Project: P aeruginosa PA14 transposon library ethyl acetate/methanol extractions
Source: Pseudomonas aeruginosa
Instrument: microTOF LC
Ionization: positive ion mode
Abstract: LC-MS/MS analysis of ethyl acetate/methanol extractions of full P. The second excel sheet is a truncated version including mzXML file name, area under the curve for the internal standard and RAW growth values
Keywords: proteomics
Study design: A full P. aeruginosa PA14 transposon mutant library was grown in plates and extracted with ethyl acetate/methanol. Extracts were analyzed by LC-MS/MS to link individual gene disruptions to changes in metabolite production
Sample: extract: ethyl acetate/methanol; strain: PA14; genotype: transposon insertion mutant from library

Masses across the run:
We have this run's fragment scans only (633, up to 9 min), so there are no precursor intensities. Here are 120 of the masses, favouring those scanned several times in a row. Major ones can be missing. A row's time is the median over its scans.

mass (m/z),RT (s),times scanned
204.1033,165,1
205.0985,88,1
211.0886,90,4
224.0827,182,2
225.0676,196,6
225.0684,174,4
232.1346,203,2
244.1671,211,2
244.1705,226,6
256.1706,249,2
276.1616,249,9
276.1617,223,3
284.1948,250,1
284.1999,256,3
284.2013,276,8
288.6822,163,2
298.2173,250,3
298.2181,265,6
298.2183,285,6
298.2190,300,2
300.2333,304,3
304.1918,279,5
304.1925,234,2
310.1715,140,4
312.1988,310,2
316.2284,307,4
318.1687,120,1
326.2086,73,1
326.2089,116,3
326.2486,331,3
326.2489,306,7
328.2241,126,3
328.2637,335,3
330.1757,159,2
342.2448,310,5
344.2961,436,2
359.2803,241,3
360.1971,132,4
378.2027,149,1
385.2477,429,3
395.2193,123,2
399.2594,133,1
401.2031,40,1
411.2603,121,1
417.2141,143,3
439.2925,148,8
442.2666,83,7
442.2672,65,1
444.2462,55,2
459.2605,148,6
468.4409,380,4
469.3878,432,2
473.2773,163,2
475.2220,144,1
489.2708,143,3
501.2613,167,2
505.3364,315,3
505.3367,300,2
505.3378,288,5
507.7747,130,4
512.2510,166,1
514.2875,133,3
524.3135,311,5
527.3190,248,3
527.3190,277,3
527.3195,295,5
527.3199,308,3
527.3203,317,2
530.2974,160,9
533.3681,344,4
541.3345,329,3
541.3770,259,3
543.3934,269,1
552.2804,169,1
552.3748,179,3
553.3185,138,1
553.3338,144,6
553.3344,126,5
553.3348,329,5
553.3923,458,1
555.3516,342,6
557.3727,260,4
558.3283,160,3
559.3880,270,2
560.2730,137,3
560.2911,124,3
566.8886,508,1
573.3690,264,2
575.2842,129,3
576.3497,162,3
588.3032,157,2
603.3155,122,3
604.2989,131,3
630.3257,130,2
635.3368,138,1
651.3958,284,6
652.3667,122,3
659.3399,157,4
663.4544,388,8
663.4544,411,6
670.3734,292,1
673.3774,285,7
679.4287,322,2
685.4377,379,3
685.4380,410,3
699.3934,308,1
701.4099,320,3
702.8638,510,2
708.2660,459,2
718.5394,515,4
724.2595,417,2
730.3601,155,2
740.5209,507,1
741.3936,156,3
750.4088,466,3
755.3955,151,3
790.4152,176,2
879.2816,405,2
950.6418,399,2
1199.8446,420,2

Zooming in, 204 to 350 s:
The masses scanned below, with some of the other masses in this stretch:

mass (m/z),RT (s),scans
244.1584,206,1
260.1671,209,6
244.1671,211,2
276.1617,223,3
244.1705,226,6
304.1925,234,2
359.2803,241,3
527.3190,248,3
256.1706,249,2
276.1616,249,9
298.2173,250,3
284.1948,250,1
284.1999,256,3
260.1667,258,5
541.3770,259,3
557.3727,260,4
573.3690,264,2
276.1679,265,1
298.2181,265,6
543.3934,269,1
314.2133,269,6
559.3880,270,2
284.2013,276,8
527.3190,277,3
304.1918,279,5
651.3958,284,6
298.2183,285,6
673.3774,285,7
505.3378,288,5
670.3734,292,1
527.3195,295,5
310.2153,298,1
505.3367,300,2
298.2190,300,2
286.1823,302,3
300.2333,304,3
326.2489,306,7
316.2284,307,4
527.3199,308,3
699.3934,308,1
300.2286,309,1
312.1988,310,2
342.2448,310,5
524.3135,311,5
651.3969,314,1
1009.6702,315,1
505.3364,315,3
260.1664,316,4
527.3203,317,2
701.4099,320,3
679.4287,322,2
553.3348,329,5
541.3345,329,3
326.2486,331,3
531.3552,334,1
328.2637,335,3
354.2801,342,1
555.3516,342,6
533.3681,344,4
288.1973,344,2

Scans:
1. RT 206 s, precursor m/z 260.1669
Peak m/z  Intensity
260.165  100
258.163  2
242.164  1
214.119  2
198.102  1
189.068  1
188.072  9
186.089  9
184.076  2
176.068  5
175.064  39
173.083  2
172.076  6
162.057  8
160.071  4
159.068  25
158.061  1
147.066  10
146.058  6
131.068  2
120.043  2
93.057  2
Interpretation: Reads as calcium adduct ion (CaC15H26N+).

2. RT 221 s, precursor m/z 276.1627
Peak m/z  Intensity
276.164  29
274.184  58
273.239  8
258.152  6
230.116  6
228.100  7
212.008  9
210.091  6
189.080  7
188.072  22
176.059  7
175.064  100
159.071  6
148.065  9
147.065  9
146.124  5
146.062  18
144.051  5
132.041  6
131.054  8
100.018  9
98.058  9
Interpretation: C16H22NO3+; most likely C16H21NO3 as [M+H]+. No structure assigned. Class: Quinolines and derivatives.
Peaks: 188.072: C11H10NO2+ loss of C5H12O; 210.091: C14H12NO+; 228.100: C14H14NO2+; 230.116: C14H16NO2+ loss of C2H6O
Structure candidates for C16H21NO3 [M+H]+, most likely first: 2-heptyl-1,3-dihydroxyquinolin-4-one, CCCCCCCc1c(O)c(=O)c2ccccc2n1O, p=0.10; 3-hydroxy-2-(7-hydroxyheptyl)-1H-quinolin-4-one, OCCCCCCCc1nc2ccccc2c(O)c1O (in silico), p=0.09; O=c1cc(CCCCCCCO)[nH]c2c(O)cccc12 (in silico), p=0.03; something else, p=0.78

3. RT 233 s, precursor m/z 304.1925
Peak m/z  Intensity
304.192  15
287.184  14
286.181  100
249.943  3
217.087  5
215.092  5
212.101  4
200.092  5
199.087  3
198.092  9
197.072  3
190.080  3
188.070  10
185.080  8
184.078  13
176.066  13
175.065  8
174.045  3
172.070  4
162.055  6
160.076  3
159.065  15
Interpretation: Tentative composition C18H26NO3+.
Peaks: 162.055: C9H8NO2+; 188.070: C11H10NO2+; 217.087: C13H13O3+ loss of C5H13N; 286.181: C18H24NO2+ loss of H2O; 304.192: precursor

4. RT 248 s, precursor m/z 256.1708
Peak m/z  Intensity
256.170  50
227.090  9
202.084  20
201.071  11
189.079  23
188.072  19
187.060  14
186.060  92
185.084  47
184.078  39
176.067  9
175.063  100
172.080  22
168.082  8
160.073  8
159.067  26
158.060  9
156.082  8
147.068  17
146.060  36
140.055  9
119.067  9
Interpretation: Composition C17H22NO+; not identified further. This scan alone may not settle the call. Much of the strong signal is not assigned to this ion.

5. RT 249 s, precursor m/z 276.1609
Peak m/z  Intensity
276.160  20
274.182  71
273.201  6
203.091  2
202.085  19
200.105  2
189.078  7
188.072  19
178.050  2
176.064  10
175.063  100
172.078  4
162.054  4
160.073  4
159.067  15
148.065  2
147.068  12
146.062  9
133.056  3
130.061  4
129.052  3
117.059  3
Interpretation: C16H22NO3+; most likely C16H21NO3 as [M+H]+. No structure assigned. Class: Quinolines and derivatives.
Peaks: 162.054: C9H8NO2+; 172.078: C11H10NO+; 188.072: C11H10NO2+ loss of C5H12O; 202.085: C12H12NO2+ loss of C4H10O; 276.160: precursor
Structure candidates, most likely first: 2-heptyl-1,3-dihydroxyquinolin-4-one, CCCCCCCc1c(O)c(=O)c2ccccc2n1O as [M+H]+, p=0.14; 1-hydroxy-2-(7-hydroxyheptyl)quinolin-1-ium-4-ol, OCCCCCCCc1cc(O)c2ccccc2[n+]1O as [M+H]+, p=0.11; 3-hydroxy-2-(7-hydroxyheptyl)-1H-quinolin-4-one, OCCCCCCCc1nc2ccccc2c(O)c1O as [M+H]+ (in silico), p=0.11; something else, p=0.64

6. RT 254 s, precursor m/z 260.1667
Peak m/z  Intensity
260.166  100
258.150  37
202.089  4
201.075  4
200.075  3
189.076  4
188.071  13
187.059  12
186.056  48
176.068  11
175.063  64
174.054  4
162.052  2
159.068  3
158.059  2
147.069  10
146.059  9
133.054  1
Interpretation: C16H22NO2+; most likely C16H21NO2 as [M+H]+. No structure assigned.

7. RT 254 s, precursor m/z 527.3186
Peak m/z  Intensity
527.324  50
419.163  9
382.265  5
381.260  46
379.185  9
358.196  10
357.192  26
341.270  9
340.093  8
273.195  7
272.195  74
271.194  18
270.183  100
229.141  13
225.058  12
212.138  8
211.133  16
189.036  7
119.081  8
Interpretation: Tentatively Rha-C10-C10, CCCCCCCC(CC(=O)O)OC(=O)CC(CCCCCCC)OC1OC(C)C(O)C(O)C1O or a related isomer (C26H48O9, [M+Na]+).
Peaks: 189.036: C5H10NaO6+; 225.058: C7H13O8+; 381.260: C20H38NaO5+; 527.324: precursor

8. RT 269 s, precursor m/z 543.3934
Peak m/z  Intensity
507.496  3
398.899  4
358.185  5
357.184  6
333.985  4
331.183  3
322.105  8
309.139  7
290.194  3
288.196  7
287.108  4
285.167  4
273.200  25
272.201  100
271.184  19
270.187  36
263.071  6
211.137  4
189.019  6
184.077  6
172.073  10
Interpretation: Tentative composition C36H51N2O2+.
Peaks: 184.077: C12H10NO+; 270.187: C18H24NO+; 272.201: C18H26NO+; 287.108: C20H15O2+; 288.196: C18H26NO2+; 357.184: C25H25O2+

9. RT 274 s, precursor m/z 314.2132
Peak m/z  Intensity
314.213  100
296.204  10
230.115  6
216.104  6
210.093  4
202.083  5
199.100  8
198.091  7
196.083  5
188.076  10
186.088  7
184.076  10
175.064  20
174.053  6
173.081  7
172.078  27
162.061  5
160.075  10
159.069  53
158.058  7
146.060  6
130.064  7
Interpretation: C20H28NO2+; most likely C20H27NO2 as [M+H]+. No structure assigned. Class: Quinolines and derivatives.
Peaks: 130.064: C9H8N+; 146.060: C9H8NO+; 158.058: C10H8NO+; 184.076: C12H10NO+; 198.091: C13H12NO+; 216.104: C13H14NO2+ loss of C7H14; 230.115: C14H16NO2+ loss of C6H12; 296.204: C20H26NO+ loss of H2O; 314.213: precursor

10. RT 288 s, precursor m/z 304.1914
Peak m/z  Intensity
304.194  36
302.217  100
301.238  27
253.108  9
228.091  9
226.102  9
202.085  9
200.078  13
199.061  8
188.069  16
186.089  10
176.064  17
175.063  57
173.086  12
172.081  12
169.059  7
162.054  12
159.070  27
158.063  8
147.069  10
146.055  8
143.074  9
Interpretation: Composition C18H26NO3+; not identified further. Much of the strong signal is not assigned to this ion.

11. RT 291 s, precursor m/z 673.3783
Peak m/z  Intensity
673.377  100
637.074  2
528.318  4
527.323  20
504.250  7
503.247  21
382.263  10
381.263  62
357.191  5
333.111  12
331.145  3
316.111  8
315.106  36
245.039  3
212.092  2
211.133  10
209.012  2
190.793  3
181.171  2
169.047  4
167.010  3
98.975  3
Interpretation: Tentatively Rha-Rha-C10-C10, CCCCCCCC(CC(=O)O)OC(=O)CC(CCCCCCC)OC1OC(C)C(O)C(O)C1OC1OC(C)C(O)C(O)C1O or a related isomer (C32H58O13, [M+Na]+).
Peaks: 169.047: C6H10NaO4+; 211.133: C12H19O3+; 673.377: precursor

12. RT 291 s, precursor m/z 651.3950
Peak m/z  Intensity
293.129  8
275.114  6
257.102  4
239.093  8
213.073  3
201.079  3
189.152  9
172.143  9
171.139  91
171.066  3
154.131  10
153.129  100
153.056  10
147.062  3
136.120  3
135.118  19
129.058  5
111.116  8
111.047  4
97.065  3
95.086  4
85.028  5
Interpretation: Elutes with scan 11, and the two masses fit one molecule, C32H58O13, as [M+Na]+ there and [M+H]+ here. Tentatively Rha-Rha-C10-C10, CCCCCCCC(CC(=O)O)OC(=O)CC(CCCCCCC)OC1OC(C)C(O)C(O)C1OC1OC(C)C(O)C(O)C1O or a related isomer (C32H58O13, [M+H]+). Class: Fatty Acyls.
Peaks: 85.028: C4H5O2+; 111.116: C8H15+; 135.118: C10H15+; 153.056: C8H9O3+; 153.129: C10H17O+; 171.139: C10H19O2+; 239.093: C12H15O5+; 275.114: C12H19O7+

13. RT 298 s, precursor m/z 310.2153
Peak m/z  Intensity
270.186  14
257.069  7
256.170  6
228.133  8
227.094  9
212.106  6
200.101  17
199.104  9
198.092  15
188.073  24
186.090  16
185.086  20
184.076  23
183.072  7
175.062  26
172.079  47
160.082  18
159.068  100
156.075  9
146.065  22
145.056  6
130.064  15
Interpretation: Tentative composition C21H28NO+.
Peaks: 130.064: C9H8N+; 184.076: C12H10NO+; 186.090: C12H12NO+; 198.092: C13H12NO+; 212.106: C14H14NO+ loss of C7H14; 256.170: C17H22NO+ loss of C4H6; 270.186: C18H24NO+ loss of C3H4
Structure candidates for C21H27NO [M+H]+, most likely first: 2-[(E)-non-1-enyl]-1-prop-2-enylquinolin-4-one, C=CCn1c(C=CCCCCCCC)cc(=O)c2ccccc21, p=0.08; 1-methyl-2-undeca-1,5-dienylquinolin-4-one, CCCCCC=CCCC=Cc1cc(=O)c2ccccc2n1C, p=0.04; something else, p=0.88

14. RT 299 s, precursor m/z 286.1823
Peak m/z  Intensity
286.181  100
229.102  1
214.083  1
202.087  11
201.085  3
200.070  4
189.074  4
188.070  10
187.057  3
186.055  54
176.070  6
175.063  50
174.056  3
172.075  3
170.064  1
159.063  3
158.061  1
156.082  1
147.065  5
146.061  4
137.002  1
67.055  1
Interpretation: Reads as calcium adduct ion (CaC15H29NNa+).

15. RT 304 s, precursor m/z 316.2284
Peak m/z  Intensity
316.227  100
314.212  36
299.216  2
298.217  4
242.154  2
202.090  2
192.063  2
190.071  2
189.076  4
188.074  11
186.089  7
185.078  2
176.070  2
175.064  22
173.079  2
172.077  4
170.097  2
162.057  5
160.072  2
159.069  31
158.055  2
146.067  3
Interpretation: C20H30NO2+; most likely C20H29NO2 as [M+H]+. No structure assigned. Class: Quinolines and derivatives.
Peaks: 170.097: C12H12N+; 172.077: C11H10NO+; 186.089: C12H12NO+; 242.154: C16H20NO+ loss of C4H10O; 298.217: C20H28NO+ loss of H2O; 316.227: precursor
Structure candidates for C20H29NO2 [M+H]+, most likely first: 1-hydroxy-2-undecylquinolin-4-one, CCCCCCCCCCCc1cc(=O)c2ccccc2n1O, p=0.46; 3-hydroxy-2-undecyl-1H-quinolin-4-one, CCCCCCCCCCCc1[nH]c2ccccc2c(=O)c1O, p=0.06; 2-decyl-1-hydroxy-3-methylquinolin-4-one, CCCCCCCCCCc1c(C)c(=O)c2ccccc2n1O, p=0.04; something else, p=0.44

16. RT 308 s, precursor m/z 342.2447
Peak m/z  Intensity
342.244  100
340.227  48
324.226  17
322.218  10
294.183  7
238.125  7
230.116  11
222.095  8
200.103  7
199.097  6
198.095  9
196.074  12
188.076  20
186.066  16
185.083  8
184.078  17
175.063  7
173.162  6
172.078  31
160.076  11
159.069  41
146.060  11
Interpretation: Tentative composition C22H32NO2+. This scan alone may not settle the call.

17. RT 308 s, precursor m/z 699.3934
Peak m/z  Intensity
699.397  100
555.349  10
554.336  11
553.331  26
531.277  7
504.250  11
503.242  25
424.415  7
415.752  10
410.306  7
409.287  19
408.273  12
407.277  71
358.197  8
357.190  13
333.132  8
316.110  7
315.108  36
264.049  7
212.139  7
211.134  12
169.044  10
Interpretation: C34H60NaO13+; most likely C34H60O13 as [M+Na]+. No structure assigned.
Peaks: 211.134: C12H19O3+; 503.242: C22H40NaO11+; 553.331: C28H50NaO9+; 699.397: precursor
Structure candidates for C34H60O13 [M+Na]+, most likely first: CCCCCCCC=CC(CC(=O)O)OC(=O)CC(CCCCCCC)OC1OC(C)C(O)C(O)C1OC1OC(C)C(O)C(O)C1O (in silico), p=0.12; something else, p=0.88

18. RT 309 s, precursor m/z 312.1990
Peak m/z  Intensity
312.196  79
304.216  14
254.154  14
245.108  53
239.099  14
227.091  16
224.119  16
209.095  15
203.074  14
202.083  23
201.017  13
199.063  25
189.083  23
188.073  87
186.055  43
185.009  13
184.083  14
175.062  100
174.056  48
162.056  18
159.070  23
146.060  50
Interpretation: Tentative composition C20H26NO2+. This scan alone may not settle the call.
Peaks: 146.060: C9H8NO+; 162.056: C9H8NO2+; 174.056: C10H8NO2+; 186.055: C11H8NO2+; 188.073: C11H10NO2+; 209.095: C15H13O+; 254.154: C17H20NO+ loss of C3H6O; 312.196: precursor

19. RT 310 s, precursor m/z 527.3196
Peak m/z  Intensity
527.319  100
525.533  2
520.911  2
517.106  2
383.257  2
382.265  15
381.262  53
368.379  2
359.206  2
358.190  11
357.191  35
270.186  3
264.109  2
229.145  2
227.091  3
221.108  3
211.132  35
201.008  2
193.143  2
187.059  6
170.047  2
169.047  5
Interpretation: Likely Rha-C10-C10, CCCCCCCC(CC(=O)O)OC(=O)CC(CCCCCCC)OC1OC(C)C(O)C(O)C1O or a close isomer (C26H48O9, [M+Na]+).
Peaks: 169.047: C6H10NaO4+; 193.143: C9H21O4+; 381.262: C20H38NaO5+; 527.319: precursor

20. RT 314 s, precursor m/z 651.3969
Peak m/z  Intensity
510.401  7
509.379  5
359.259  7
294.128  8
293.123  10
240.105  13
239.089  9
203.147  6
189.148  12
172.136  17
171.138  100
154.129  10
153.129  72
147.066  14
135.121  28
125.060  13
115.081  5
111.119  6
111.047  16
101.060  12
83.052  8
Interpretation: Tentatively Rha-Rha-C10-C10, CCCCCCCC(CC(=O)O)OC(=O)CC(CCCCCCC)OC1OC(C)C(O)C(O)C1OC1OC(C)C(O)C(O)C1O or a related isomer (C32H58O13, [M+H]+). Class: Fatty Acyls.
Peaks: 101.060: C5H9O2+; 125.060: C7H9O2+; 147.066: C6H11O4+; 153.129: C10H17O+; 171.138: C10H19O2+; 189.148: C10H21O3+; 239.089: C12H15O5+; 293.123: C12H21O8+; 509.379: C30H53O6+

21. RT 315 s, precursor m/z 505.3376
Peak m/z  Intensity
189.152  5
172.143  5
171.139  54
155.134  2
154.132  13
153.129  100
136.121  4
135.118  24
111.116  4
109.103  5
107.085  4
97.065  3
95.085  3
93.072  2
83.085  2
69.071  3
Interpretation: Likely Rha-C10-C10, CCCCCCCC(CC(=O)O)OC(=O)CC(CCCCCCC)OC1OC(C)C(O)C(O)C1O or a close isomer (C26H48O9, [M+H]+). Much of the strong signal is not assigned to this ion.

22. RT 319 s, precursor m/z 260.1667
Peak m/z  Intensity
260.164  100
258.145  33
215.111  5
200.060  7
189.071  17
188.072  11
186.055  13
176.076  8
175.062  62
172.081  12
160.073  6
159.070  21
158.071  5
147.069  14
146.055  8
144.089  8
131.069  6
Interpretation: Reads as calcium adduct ion (CaC15H26N+).

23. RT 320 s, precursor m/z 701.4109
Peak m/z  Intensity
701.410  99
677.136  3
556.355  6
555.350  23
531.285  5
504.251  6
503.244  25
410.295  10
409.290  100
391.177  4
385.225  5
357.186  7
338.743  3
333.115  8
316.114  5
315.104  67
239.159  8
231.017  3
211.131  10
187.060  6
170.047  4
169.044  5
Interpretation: Tentatively CCCCCCCCCC(CC(=O)O)OC(=O)CC(CCCCCCC)OC1OC(C)C(O)C(O)C1OC1OC(C)C(O)C(O)C1O or a related isomer (C34H62O13, [M+Na]+). Class: Fatty Acyls.
Peaks: 187.060: C8H11O5+; 239.159: C12H24NaO3+; 385.225: C20H33O7+; 531.285: C26H43O11+; 555.350: C28H52NaO9+; 701.410: precursor
Structure candidates for C34H62O13 [M+Na]+, most likely first: CCCCCCCCCC(CC(=O)O)OC(=O)CC(CCCCCCC)OC1OC(C)C(O)C(O)C1OC1OC(C)C(O)C(O)C1O, p=0.38; something else, p=0.62

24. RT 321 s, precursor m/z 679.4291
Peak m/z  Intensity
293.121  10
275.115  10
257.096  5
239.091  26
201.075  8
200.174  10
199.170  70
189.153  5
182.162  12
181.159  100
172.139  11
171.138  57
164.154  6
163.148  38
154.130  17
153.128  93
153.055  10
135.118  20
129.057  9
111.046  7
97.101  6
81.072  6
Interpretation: Appears at about the same time as scan 23, and the two masses fit one molecule, C34H62O13, as [M+Na]+ there and [M+H]+ here. Going by this scan only: Tentatively CCCCCCCCCC(CC(=O)OC(CCCCCCC)CC(=O)O)OC1OC(C)C(O)C(O)C1OC1OC(C)C(O)C(O)C1O or a related isomer (C34H62O13, [M+H]+). Class: Fatty Acyls.
Peaks: 81.072: C6H9+; 97.101: C7H13+; 111.046: C6H7O2+; 135.118: C10H15+; 153.055: C8H9O3+; 153.128: C10H17O+; 163.148: C12H19+; 171.138: C10H19O2+; 181.159: C12H21O+; 199.170: C12H23O2+; 201.075: C9H13O5+; 239.091: C12H15O5+; 257.096: C19H13O+; 275.115: C12H19O7+; 293.121: C12H21O8+
Structure candidates for C34H62O13 [M+H]+, most likely first: CCCCCCCCCC(CC(=O)OC(CCCCCCC)CC(=O)O)OC1OC(C)C(O)C(O)C1OC1OC(C)C(O)C(O)C1O, p=0.18; CCCCCCCCCC(CC(=O)O)OC(=O)CC(CCCCCCC)OC1OC(C)C(O)C(O)C1OC1OC(C)C(O)C(O)C1O, p=0.14; something else, p=0.68

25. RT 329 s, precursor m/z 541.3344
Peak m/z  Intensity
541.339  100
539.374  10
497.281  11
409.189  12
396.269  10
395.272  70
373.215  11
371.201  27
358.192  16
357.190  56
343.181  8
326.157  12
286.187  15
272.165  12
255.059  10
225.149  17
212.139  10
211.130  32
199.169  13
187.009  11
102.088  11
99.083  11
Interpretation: C27H50NaO9+; most likely C27H50O9 as [M+Na]+. No structure assigned. This scan alone may not settle the call.
Peaks: 199.169: C12H23O2+; 211.130: C10H20NaO3+; 371.201: C17H32NaO7+; 395.272: C21H40NaO5+; 541.339: precursor
Structure candidates for C27H50O9 [M+Na]+, most likely first: CCCCCCCCC(CC(=O)OC(CCCCCCC)CC(=O)O)OC1OC(C)C(O)C(O)C1O, p=0.05; CCCCCCCCC(CC(=O)O)OC(=O)CC(CCCCCCC)OC1OC(C)C(O)C(O)C1O (in silico), p=0.05; something else, p=0.90

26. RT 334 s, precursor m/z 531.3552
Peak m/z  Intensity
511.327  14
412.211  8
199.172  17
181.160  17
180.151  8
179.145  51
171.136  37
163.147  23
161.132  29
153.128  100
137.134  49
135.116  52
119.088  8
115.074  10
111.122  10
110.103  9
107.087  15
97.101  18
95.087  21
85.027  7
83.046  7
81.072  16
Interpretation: C28H51O9+; most likely C28H50O9 as [M+H]+. No structure assigned. Class: Fatty Acyls.
Peaks: 81.072: C6H9+; 85.027: C4H5O2+; 95.087: C7H11+; 97.101: C7H13+; 107.087: C8H11+; 115.074: C6H11O2+; 135.116: C10H15+; 137.134: C10H17+; 153.128: C10H17O+; 161.132: C12H17+; 163.147: C12H19+; 171.136: C10H19O2+; 181.160: C12H21O+

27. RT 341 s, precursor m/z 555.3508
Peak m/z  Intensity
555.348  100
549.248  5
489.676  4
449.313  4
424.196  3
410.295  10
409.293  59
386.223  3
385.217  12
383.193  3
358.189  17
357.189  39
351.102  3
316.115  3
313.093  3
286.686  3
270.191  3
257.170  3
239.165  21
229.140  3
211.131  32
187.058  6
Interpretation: Tentatively CCCCCCCCCC(CC(=O)O)OC(=O)CC(CCCCCCC)OC1OC(C)C(O)C(O)C1O or a related isomer (C28H52O9, [M+Na]+).
Peaks: 229.140: C10H22NaO4+; 239.165: C14H23O3+; 257.170: C12H26NaO4+; 385.217: C18H34NaO7+; 409.293: C22H42NaO5+; 449.313: C23H45O8+; 555.348: precursor
Structure candidates for C28H52O9 [M+Na]+, most likely first: CCCCCCCCCC(CC(=O)O)OC(=O)CC(CCCCCCC)OC1OC(C)C(O)C(O)C1O, p=0.40; CCCCCCCCCC(CC(=O)OC(CCCCCCC)CC(=O)O)OC1OC(C)C(O)C(O)C1O, p=0.15; something else, p=0.45

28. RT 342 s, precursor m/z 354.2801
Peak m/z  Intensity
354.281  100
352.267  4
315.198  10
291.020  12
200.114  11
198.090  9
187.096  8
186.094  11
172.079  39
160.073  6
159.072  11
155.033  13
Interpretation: Composition C24H36NO+; not identified further. This scan alone may not settle the call. Much of the strong signal is not assigned to this ion.

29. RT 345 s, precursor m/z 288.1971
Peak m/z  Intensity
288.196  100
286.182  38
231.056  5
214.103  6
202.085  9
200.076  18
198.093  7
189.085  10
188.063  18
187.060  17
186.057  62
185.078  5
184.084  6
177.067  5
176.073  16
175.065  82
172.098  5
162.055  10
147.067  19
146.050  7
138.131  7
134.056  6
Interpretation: Composition C18H26NO2+; not identified further. This scan alone may not settle the call. Much of the strong signal is not assigned to this ion.

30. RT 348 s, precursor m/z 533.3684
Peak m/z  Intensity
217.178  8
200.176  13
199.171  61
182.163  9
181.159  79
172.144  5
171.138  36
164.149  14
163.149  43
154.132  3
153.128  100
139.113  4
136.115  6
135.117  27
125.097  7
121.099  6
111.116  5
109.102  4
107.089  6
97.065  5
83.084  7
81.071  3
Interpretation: Appears at about the same time as scan 27, and together they fit one molecule, C28H52O9, as [M+Na]+ there and [M+H]+ here. From this scan alone: Tentatively CCCCCCCCCC(CC(=O)OC(CCCCCCC)CC(=O)O)OC1OC(C)C(O)C(O)C1O or a related isomer (C28H52O9, [M+H]+).
Peaks: 83.084: C6H11+; 97.065: C6H9O+; 111.116: C8H15+; 125.097: C8H13O+; 135.117: C10H15+; 139.113: C9H15O+; 153.128: C10H17O+; 163.149: C12H19+; 171.138: C10H19O2+; 181.159: C12H21O+; 199.171: C12H23O2+; 217.178: C12H25O3+
Structure candidates for C28H52O9 [M+H]+, most likely first: CCCCCCCCCC(CC(=O)OC(CCCCCCC)CC(=O)O)OC1OC(C)C(O)C(O)C1O, p=0.26; CCCCCCCCCC(CC(=O)O)OC(=O)CC(CCCCCCC)OC1OC(C)C(O)C(O)C1O, p=0.18; something else, p=0.56

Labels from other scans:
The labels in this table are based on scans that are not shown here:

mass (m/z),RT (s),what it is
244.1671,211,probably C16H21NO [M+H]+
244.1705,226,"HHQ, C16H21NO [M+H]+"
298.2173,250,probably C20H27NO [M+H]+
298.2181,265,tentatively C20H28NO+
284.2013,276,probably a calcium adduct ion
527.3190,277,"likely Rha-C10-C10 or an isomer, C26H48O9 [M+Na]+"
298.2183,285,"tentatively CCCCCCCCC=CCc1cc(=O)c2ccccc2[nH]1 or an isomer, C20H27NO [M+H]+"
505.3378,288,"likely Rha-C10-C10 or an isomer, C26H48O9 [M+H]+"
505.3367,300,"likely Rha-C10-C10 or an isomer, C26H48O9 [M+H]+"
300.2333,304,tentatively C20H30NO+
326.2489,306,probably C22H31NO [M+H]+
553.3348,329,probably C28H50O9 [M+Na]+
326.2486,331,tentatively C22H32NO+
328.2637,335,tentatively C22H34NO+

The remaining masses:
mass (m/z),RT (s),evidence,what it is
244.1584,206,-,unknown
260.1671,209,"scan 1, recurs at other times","probably a calcium adduct ion (perhaps background, or a peak's tail)"
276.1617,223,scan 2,probably C16H21NO3 [M+H]+
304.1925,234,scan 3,tentatively C18H26NO3+
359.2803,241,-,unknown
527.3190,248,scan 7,"tentatively Rha-C10-C10 or an isomer, C26H48O9 [M+Na]+"
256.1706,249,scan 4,probably C17H22NO+ (the spectrum may be mixed)
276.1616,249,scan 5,probably C16H21NO3 [M+H]+
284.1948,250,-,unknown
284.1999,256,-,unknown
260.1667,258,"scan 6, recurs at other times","probably C16H21NO2 [M+H]+ (perhaps background, or a peak's tail)"
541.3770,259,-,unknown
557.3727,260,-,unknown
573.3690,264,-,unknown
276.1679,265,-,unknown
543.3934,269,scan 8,tentatively C36H51N2O2+
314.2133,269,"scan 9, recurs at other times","probably C20H27NO2 [M+H]+ (perhaps background, or a peak's tail)"
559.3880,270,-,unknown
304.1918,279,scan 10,probably C18H26NO3+ (the spectrum may be mixed)
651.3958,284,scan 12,"tentatively Rha-Rha-C10-C10 or an isomer, C32H58O13 [M+H]+"
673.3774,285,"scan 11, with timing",probably [M+Na]+ of the molecule that gives 651.3958 (tentatively Rha-Rha-C10-C10 or an isomer)
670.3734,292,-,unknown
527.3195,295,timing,probably [M+Na]+ of the molecule that gives 505.3367 (likely Rha-C10-C10 or an isomer)
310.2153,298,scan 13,tentatively C21H28NO+
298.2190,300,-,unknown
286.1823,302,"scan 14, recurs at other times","probably a calcium adduct ion (perhaps background, or a peak's tail)"
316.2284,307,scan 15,probably C20H29NO2 [M+H]+
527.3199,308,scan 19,"likely Rha-C10-C10 or an isomer, C26H48O9 [M+Na]+"
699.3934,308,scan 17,probably C34H60O13 [M+Na]+
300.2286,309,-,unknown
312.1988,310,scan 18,tentatively C20H26NO2+
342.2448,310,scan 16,tentatively C22H32NO2+
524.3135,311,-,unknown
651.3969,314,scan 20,"tentatively Rha-Rha-C10-C10 or an isomer, C32H58O13 [M+H]+"
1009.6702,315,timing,probably [2M+H]+ of the molecule that gives 505.3364 (likely Rha-C10-C10 or an isomer)
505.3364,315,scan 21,"likely Rha-C10-C10 or an isomer, C26H48O9 [M+H]+ (the spectrum may be mixed)"
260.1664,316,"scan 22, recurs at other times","probably a calcium adduct ion (perhaps background, or a peak's tail)"
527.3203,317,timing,probably [M+Na]+ of the molecule that gives 505.3364 (likely Rha-C10-C10 or an isomer)
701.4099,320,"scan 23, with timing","tentatively CCCCCCCCCC(CC(=O)O)OC(=O)CC(CCCCCCC)OC1OC(C)C(O)C(O)C1OC1OC(C)C(O)C(O)C1O or an isomer, C34H62O13 [M+Na]+, though it may just be [M+Na]+ of the molecule that gives 679.4287 (C34H62O13)"
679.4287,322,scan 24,"tentatively CCCCCCCCCC(CC(=O)OC(CCCCCCC)CC(=O)O)OC1OC(C)C(O)C(O)C1OC1OC(C)C(O)C(O)C1O or an isomer, C34H62O13 [M+H]+"
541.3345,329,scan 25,probably C27H50O9 [M+Na]+
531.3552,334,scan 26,probably C28H50O9 [M+H]+
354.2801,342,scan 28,probably C24H36NO+ (the spectrum may be mixed)
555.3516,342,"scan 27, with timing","tentatively CCCCCCCCCC(CC(=O)O)OC(=O)CC(CCCCCCC)OC1OC(C)C(O)C(O)C1O or an isomer, C28H52O9 [M+Na]+, though it may just be [M+Na]+ of the molecule that gives 533.3681 (C28H52O9)"
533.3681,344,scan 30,"tentatively CCCCCCCCCC(CC(=O)OC(CCCCCCC)CC(=O)O)OC1OC(C)C(O)C(O)C1O or an isomer, C28H52O9 [M+H]+"
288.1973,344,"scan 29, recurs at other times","probably C18H26NO2+ (the spectrum may be mixed) (perhaps background, or a peak's tail)"

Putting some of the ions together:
- At 284 s, 2 masses probably come from one molecule, tentatively Rha-Rha-C10-C10 or an isomer (C32H58O13): 651.3958 [M+H]+ and 673.3774 [M+Na]+.
- At 300 s, 2 masses probably come from one molecule, likely Rha-C10-C10 or an isomer (C26H48O9): 505.3367 [M+H]+ and 527.3195 [M+Na]+.
- At 315 s, 3 masses probably come from one molecule, likely Rha-C10-C10 or an isomer (C26H48O9): 505.3364 [M+H]+, 527.3203 [M+Na]+ and 1009.6702 [2M+H]+.